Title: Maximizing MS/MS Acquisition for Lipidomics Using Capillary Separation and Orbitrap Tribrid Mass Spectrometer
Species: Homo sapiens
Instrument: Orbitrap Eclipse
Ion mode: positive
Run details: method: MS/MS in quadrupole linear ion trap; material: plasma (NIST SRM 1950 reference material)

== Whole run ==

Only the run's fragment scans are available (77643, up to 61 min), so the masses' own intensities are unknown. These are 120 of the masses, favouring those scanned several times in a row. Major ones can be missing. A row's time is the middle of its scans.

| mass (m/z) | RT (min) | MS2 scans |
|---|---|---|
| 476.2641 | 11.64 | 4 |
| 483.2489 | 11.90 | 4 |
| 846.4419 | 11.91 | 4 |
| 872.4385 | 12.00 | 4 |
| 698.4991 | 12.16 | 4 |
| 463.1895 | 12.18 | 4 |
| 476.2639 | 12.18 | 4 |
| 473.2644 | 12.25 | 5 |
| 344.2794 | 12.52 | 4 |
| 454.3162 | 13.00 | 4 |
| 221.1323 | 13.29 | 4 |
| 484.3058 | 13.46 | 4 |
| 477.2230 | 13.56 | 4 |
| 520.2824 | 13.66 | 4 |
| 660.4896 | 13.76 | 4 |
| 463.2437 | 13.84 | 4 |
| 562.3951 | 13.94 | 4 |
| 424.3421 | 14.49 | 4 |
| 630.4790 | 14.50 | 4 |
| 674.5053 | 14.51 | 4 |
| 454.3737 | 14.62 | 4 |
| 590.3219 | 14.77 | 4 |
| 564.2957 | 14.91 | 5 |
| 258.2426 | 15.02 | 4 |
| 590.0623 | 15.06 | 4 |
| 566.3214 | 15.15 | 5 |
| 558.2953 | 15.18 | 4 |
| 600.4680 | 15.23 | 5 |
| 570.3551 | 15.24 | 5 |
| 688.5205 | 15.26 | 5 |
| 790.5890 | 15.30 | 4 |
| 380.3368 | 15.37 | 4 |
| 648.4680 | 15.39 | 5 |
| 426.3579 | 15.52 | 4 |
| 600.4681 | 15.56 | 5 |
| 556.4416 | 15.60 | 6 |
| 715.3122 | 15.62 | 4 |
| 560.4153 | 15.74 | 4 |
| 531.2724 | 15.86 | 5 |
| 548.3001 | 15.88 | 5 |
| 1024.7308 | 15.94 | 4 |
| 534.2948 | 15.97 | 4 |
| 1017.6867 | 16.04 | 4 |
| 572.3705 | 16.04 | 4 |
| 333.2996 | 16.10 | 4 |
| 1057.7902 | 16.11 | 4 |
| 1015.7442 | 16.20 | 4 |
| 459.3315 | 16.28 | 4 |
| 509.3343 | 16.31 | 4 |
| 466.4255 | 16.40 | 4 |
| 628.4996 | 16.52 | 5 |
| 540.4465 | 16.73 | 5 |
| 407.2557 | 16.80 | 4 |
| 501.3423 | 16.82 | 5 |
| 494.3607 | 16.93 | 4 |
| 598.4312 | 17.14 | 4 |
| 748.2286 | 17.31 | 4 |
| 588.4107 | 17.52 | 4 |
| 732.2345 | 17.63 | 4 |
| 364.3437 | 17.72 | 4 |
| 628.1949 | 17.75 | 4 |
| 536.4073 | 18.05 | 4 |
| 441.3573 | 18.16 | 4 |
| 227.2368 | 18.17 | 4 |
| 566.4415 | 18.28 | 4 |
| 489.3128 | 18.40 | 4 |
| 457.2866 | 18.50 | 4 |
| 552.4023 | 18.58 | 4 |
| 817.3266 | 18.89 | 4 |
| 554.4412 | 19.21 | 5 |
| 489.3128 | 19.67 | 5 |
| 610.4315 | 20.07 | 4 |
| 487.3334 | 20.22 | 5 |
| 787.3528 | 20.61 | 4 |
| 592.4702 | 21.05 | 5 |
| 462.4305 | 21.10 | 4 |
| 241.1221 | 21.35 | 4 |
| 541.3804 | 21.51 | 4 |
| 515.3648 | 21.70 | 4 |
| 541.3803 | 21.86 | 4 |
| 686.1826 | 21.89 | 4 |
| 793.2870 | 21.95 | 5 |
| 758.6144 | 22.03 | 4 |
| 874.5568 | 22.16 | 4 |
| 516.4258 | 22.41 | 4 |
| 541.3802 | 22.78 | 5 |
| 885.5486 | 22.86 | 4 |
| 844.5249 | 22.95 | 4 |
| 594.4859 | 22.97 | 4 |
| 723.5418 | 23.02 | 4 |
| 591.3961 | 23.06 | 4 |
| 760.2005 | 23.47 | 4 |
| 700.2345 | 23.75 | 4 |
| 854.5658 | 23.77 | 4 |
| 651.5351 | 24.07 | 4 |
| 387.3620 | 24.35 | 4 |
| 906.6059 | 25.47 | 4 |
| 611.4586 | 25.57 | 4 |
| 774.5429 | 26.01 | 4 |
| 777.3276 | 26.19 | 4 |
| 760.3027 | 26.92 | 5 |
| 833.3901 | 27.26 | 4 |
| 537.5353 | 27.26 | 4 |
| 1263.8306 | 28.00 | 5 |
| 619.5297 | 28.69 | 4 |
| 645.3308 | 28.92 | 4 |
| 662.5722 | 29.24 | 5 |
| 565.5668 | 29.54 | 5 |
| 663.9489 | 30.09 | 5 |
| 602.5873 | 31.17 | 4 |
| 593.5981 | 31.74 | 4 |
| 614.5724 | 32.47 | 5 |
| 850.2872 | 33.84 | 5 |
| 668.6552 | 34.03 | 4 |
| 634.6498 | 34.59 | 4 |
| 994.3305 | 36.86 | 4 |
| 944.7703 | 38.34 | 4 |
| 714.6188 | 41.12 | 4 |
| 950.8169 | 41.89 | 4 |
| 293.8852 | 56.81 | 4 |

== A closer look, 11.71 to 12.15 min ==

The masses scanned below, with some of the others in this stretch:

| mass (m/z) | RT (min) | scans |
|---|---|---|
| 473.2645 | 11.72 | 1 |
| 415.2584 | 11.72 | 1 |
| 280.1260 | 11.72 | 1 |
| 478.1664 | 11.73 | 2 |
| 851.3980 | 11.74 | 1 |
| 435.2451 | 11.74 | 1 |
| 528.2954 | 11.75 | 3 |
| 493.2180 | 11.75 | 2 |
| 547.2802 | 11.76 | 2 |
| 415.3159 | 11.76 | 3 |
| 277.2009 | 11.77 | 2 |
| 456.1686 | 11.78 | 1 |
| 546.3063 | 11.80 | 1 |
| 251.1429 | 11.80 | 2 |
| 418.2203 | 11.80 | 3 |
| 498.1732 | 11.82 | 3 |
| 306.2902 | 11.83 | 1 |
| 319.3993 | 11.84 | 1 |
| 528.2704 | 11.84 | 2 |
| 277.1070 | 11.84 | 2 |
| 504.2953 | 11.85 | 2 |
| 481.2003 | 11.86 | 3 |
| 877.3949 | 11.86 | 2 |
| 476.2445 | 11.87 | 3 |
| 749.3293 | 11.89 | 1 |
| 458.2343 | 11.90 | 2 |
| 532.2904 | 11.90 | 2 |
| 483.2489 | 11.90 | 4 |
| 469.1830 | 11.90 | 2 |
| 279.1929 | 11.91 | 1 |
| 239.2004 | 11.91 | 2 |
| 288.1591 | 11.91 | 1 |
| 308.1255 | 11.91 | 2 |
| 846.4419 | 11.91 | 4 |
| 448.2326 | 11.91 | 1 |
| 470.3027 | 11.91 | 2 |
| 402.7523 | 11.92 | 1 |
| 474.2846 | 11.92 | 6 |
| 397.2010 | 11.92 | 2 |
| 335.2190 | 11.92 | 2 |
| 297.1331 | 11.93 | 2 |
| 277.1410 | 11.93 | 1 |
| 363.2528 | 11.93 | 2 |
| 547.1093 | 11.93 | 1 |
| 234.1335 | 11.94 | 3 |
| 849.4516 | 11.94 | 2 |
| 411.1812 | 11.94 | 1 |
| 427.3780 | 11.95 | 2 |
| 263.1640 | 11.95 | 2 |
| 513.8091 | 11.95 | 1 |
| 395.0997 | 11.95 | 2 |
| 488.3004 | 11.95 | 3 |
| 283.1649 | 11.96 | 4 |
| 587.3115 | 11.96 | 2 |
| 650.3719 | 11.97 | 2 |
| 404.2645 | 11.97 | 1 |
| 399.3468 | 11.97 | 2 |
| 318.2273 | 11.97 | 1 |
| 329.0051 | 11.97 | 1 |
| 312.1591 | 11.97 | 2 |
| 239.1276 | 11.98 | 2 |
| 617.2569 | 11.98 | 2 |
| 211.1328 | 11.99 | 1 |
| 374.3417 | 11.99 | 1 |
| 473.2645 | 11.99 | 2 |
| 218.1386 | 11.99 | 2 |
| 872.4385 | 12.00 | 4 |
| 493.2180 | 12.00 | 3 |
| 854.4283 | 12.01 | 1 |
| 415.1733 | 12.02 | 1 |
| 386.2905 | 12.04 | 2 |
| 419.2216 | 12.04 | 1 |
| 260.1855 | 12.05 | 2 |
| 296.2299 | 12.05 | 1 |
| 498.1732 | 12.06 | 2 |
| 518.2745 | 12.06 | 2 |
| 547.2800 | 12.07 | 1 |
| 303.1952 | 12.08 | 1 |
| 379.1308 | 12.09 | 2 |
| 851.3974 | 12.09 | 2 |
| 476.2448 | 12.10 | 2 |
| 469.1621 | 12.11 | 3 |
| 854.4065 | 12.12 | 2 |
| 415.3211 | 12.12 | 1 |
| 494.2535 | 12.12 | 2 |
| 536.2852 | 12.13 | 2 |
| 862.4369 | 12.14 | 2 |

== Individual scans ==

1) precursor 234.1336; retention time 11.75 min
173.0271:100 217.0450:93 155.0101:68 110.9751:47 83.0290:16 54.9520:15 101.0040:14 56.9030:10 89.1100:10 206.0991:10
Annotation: Tentative composition C10H20NO5+. Much of the strong signal is not assigned to this ion.

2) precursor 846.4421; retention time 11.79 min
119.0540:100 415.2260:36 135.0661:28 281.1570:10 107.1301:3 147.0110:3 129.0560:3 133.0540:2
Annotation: Tentative composition C48H64NO12+. This ion alone may not settle the call.

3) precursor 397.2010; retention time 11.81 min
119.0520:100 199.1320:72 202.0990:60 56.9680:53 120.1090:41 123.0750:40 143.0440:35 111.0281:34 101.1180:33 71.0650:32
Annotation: Tentative composition C24H29O5+. Much of the strong signal is not assigned to this ion.

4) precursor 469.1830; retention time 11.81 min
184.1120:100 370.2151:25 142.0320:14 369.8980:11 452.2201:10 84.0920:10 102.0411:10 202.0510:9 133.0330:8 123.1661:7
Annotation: Tentative composition C24H30NaO8+. This ion alone may not settle the call. Much of the strong signal is not assigned to this ion.

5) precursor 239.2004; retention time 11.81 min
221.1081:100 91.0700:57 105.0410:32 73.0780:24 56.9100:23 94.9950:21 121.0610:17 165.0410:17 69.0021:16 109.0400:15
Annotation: Tentative composition C15H27O2+. Much of the strong signal is not assigned to this ion.

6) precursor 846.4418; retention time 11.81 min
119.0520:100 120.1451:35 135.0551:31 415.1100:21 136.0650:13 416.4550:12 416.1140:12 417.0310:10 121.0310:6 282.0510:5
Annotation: Tentative composition C48H64NO12+. This ion alone may not settle the call. Much of the strong signal is not assigned to this ion.

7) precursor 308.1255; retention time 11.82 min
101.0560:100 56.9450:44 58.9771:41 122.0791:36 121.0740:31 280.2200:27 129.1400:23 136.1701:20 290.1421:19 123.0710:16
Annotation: Composition C17H19NNaO3+; not identified further. This ion alone may not settle the call.

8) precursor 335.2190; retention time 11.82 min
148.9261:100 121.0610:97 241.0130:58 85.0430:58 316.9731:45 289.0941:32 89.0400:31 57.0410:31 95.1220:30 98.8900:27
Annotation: Tentative composition C18H32NaO4+. This ion alone may not settle the call.

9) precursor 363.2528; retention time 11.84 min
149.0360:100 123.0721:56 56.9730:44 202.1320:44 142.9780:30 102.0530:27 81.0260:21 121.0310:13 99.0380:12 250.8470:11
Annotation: Tentative composition C22H35O4+. This scan alone may not settle the call. Much of the strong signal is not assigned to this ion.

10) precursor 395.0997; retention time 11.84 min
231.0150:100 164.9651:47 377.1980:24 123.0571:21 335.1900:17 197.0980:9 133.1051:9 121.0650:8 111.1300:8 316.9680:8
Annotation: No confident match or formula.

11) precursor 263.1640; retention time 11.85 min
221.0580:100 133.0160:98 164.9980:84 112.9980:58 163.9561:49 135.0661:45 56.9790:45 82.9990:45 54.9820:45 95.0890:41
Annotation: Tentative composition C16H23O3+. The call may need more than this one scan.

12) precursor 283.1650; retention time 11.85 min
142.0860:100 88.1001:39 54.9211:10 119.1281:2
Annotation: Tentative composition C14H23N2O4+. This scan alone may not settle the call.
Peak assignments: 142.0860 C7H12NO2+ loss of C7H11NO2

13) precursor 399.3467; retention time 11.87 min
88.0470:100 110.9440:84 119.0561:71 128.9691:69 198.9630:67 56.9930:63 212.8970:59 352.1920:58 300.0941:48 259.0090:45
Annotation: Tentative composition C24H47O4+. This scan alone may not settle the call. Much of the strong signal is not assigned to this ion.

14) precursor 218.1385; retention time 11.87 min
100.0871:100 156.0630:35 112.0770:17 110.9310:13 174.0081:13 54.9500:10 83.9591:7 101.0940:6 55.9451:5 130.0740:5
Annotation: Tentative composition C10H20NO4+.

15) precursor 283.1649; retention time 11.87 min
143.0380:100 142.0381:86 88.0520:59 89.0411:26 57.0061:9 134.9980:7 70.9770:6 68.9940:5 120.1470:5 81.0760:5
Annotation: Tentative composition C14H23N2O4+. This scan alone may not settle the call.

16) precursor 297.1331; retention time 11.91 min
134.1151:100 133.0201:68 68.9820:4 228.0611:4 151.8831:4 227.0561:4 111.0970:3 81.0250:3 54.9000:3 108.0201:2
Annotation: Tentative composition C15H21O6+. This ion alone may not settle the call. Much of the strong signal is not assigned to this ion.

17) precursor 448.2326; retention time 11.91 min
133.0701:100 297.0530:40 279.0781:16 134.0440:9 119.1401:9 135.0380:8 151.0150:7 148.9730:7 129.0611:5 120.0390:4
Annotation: Composition C24H34NO7+; not identified further. This scan alone may not settle the call.

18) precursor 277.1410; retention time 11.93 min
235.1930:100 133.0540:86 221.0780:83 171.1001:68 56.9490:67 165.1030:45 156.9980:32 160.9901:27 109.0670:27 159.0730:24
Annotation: Tentative composition C14H22NaO4+. Much of the strong signal is not assigned to this ion.

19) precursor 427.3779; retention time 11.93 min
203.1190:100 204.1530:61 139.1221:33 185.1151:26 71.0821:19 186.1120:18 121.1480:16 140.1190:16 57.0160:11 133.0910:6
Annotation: Composition C26H51O4+; not identified further. This scan alone may not settle the call. Much of the strong signal is not assigned to this ion.

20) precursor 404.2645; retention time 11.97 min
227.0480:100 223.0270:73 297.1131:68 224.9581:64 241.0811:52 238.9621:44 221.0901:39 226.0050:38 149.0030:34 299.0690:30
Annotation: Unassigned.

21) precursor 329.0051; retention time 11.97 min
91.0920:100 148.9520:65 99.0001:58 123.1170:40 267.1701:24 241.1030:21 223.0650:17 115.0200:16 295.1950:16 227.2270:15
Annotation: Not annotated.

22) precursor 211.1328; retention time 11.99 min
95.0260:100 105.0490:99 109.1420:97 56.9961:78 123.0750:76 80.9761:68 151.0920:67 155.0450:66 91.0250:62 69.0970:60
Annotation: Tentative composition C12H19O3+. Much of the strong signal is not assigned to this ion.

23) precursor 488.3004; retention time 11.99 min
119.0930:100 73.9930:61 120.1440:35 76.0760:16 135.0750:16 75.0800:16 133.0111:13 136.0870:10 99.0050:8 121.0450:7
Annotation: Unassigned.

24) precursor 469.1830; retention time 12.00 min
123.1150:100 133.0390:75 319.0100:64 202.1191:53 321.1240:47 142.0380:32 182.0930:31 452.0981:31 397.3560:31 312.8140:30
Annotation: Tentative composition C24H30NaO8+.

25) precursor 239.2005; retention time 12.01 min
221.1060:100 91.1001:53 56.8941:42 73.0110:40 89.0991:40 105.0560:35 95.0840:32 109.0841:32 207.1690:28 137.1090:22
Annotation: Tentative composition C15H27O2+. Much of the strong signal is not assigned to this ion.

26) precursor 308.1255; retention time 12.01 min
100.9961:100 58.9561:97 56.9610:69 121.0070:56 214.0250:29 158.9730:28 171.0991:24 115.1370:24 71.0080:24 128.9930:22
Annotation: Composition C17H19NNaO3+; not identified further. This ion alone may not settle the call. Much of the strong signal is not assigned to this ion.

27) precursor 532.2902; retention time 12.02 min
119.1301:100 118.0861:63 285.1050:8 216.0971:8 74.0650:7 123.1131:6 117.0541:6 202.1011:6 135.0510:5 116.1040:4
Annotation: No annotation.

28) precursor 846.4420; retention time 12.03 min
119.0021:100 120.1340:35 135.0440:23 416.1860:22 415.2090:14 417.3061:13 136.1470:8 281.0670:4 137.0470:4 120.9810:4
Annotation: Tentative composition C48H64NO12+. This ion alone may not settle the call. Much of the strong signal is not assigned to this ion.

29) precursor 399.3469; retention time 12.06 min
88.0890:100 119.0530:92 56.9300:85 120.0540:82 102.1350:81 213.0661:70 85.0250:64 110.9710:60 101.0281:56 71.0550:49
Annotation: Tentative composition C24H47O4+. This scan alone may not settle the call. Much of the strong signal is not assigned to this ion.

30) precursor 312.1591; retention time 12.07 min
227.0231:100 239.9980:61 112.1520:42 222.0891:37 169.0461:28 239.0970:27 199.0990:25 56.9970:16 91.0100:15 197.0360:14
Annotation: Tentative composition C19H22NO3+. Much of the strong signal is not assigned to this ion.

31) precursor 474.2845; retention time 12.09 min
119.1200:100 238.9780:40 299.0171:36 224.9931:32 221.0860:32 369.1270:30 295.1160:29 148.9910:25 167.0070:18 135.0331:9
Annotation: Tentative composition C27H40NO6+. Much of the strong signal is not assigned to this ion.

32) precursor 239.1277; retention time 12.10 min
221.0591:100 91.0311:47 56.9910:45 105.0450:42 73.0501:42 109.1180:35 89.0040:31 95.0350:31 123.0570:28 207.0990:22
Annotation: Unknown.

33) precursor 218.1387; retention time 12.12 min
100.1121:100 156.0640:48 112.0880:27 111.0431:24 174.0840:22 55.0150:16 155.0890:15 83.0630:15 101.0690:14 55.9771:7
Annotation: Composition C10H20NO4+; not identified further.
Peak assignments: 111.0431 C6H7O2+; 100.1121 C6H14N+ loss of C4H6O4

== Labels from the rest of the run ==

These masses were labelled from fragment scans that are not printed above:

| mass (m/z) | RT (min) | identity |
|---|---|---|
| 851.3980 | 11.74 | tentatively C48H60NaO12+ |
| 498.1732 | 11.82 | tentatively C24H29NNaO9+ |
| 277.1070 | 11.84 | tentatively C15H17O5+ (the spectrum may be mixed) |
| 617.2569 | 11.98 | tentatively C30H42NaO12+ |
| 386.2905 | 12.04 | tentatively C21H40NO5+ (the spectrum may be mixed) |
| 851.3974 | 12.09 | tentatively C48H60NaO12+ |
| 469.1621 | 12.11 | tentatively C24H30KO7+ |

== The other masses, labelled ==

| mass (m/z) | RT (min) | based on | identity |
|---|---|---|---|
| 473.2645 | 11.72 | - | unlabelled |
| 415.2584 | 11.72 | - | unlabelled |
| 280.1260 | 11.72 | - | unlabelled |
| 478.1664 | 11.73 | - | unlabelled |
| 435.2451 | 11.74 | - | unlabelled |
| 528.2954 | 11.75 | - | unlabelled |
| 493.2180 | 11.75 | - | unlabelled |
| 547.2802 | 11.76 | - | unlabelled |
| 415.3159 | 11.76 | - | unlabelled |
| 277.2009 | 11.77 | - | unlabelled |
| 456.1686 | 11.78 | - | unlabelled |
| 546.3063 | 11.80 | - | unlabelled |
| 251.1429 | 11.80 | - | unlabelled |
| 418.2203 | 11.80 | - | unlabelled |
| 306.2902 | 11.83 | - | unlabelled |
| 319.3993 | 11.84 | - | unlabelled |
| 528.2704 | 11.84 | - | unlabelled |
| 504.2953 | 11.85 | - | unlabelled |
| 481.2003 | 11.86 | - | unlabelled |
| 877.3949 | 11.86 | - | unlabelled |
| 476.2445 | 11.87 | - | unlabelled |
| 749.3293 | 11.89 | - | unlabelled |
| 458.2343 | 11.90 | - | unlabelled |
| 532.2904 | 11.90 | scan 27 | unlabelled |
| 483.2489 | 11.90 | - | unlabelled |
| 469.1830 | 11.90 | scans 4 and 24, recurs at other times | tentatively C24H30NaO8+ (the spectrum may be mixed) (perhaps background, or a peak's tail) |
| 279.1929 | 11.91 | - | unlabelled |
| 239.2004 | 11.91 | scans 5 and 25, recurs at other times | tentatively C15H27O2+ (the spectrum may be mixed) (perhaps background, or a peak's tail) |
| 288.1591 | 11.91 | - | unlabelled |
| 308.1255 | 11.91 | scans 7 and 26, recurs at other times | probably C17H19NNaO3+ (perhaps background, or a peak's tail) |
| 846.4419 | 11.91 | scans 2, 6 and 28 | tentatively C48H64NO12+ |
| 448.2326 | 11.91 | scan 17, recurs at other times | probably C24H34NO7+ (perhaps background, or a peak's tail) |
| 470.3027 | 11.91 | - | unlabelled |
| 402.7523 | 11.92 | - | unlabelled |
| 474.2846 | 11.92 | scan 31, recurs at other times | tentatively C27H40NO6+ (the spectrum may be mixed) (perhaps background, or a peak's tail) |
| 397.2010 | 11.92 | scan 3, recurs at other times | tentatively C24H29O5+ (the spectrum may be mixed) (perhaps background, or a peak's tail) |
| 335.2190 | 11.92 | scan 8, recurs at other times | tentatively C18H32NaO4+ (perhaps background, or a peak's tail) |
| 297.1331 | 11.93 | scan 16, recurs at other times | tentatively C15H21O6+ (the spectrum may be mixed) (perhaps background, or a peak's tail) |
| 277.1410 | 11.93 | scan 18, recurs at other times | tentatively C14H22NaO4+ (the spectrum may be mixed) (perhaps background, or a peak's tail) |
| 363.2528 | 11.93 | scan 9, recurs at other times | tentatively C22H35O4+ (the spectrum may be mixed) (perhaps background, or a peak's tail) |
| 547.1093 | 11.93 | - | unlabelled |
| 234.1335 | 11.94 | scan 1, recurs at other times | tentatively C10H20NO5+ (the spectrum may be mixed) (perhaps background, or a peak's tail) |
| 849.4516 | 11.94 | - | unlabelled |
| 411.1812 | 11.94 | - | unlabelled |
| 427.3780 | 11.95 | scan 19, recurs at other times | probably C26H51O4+ (the spectrum may be mixed) (perhaps background, or a peak's tail) |
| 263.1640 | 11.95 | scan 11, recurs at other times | tentatively C16H23O3+ (perhaps background, or a peak's tail) |
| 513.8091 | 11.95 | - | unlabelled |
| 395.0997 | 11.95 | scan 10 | unlabelled |
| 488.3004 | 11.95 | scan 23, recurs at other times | unlabelled (perhaps background, or a peak's tail) |
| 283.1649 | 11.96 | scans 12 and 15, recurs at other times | tentatively C14H23N2O4+ (perhaps background, or a peak's tail) |
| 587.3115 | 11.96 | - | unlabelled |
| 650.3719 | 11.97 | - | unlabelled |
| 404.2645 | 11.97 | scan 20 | unlabelled |
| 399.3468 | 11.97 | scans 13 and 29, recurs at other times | tentatively C24H47O4+ (the spectrum may be mixed) (perhaps background, or a peak's tail) |
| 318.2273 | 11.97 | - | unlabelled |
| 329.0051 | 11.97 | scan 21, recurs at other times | unlabelled (perhaps background, or a peak's tail) |
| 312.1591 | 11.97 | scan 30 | tentatively C19H22NO3+ (the spectrum may be mixed) |
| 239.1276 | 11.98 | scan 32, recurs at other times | unlabelled (perhaps background, or a peak's tail) |
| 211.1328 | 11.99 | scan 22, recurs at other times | tentatively C12H19O3+ (the spectrum may be mixed) (perhaps background, or a peak's tail) |
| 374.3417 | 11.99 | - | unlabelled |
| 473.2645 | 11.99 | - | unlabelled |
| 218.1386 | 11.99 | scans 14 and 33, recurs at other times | tentatively C10H20NO4+ (perhaps background, or a peak's tail) |
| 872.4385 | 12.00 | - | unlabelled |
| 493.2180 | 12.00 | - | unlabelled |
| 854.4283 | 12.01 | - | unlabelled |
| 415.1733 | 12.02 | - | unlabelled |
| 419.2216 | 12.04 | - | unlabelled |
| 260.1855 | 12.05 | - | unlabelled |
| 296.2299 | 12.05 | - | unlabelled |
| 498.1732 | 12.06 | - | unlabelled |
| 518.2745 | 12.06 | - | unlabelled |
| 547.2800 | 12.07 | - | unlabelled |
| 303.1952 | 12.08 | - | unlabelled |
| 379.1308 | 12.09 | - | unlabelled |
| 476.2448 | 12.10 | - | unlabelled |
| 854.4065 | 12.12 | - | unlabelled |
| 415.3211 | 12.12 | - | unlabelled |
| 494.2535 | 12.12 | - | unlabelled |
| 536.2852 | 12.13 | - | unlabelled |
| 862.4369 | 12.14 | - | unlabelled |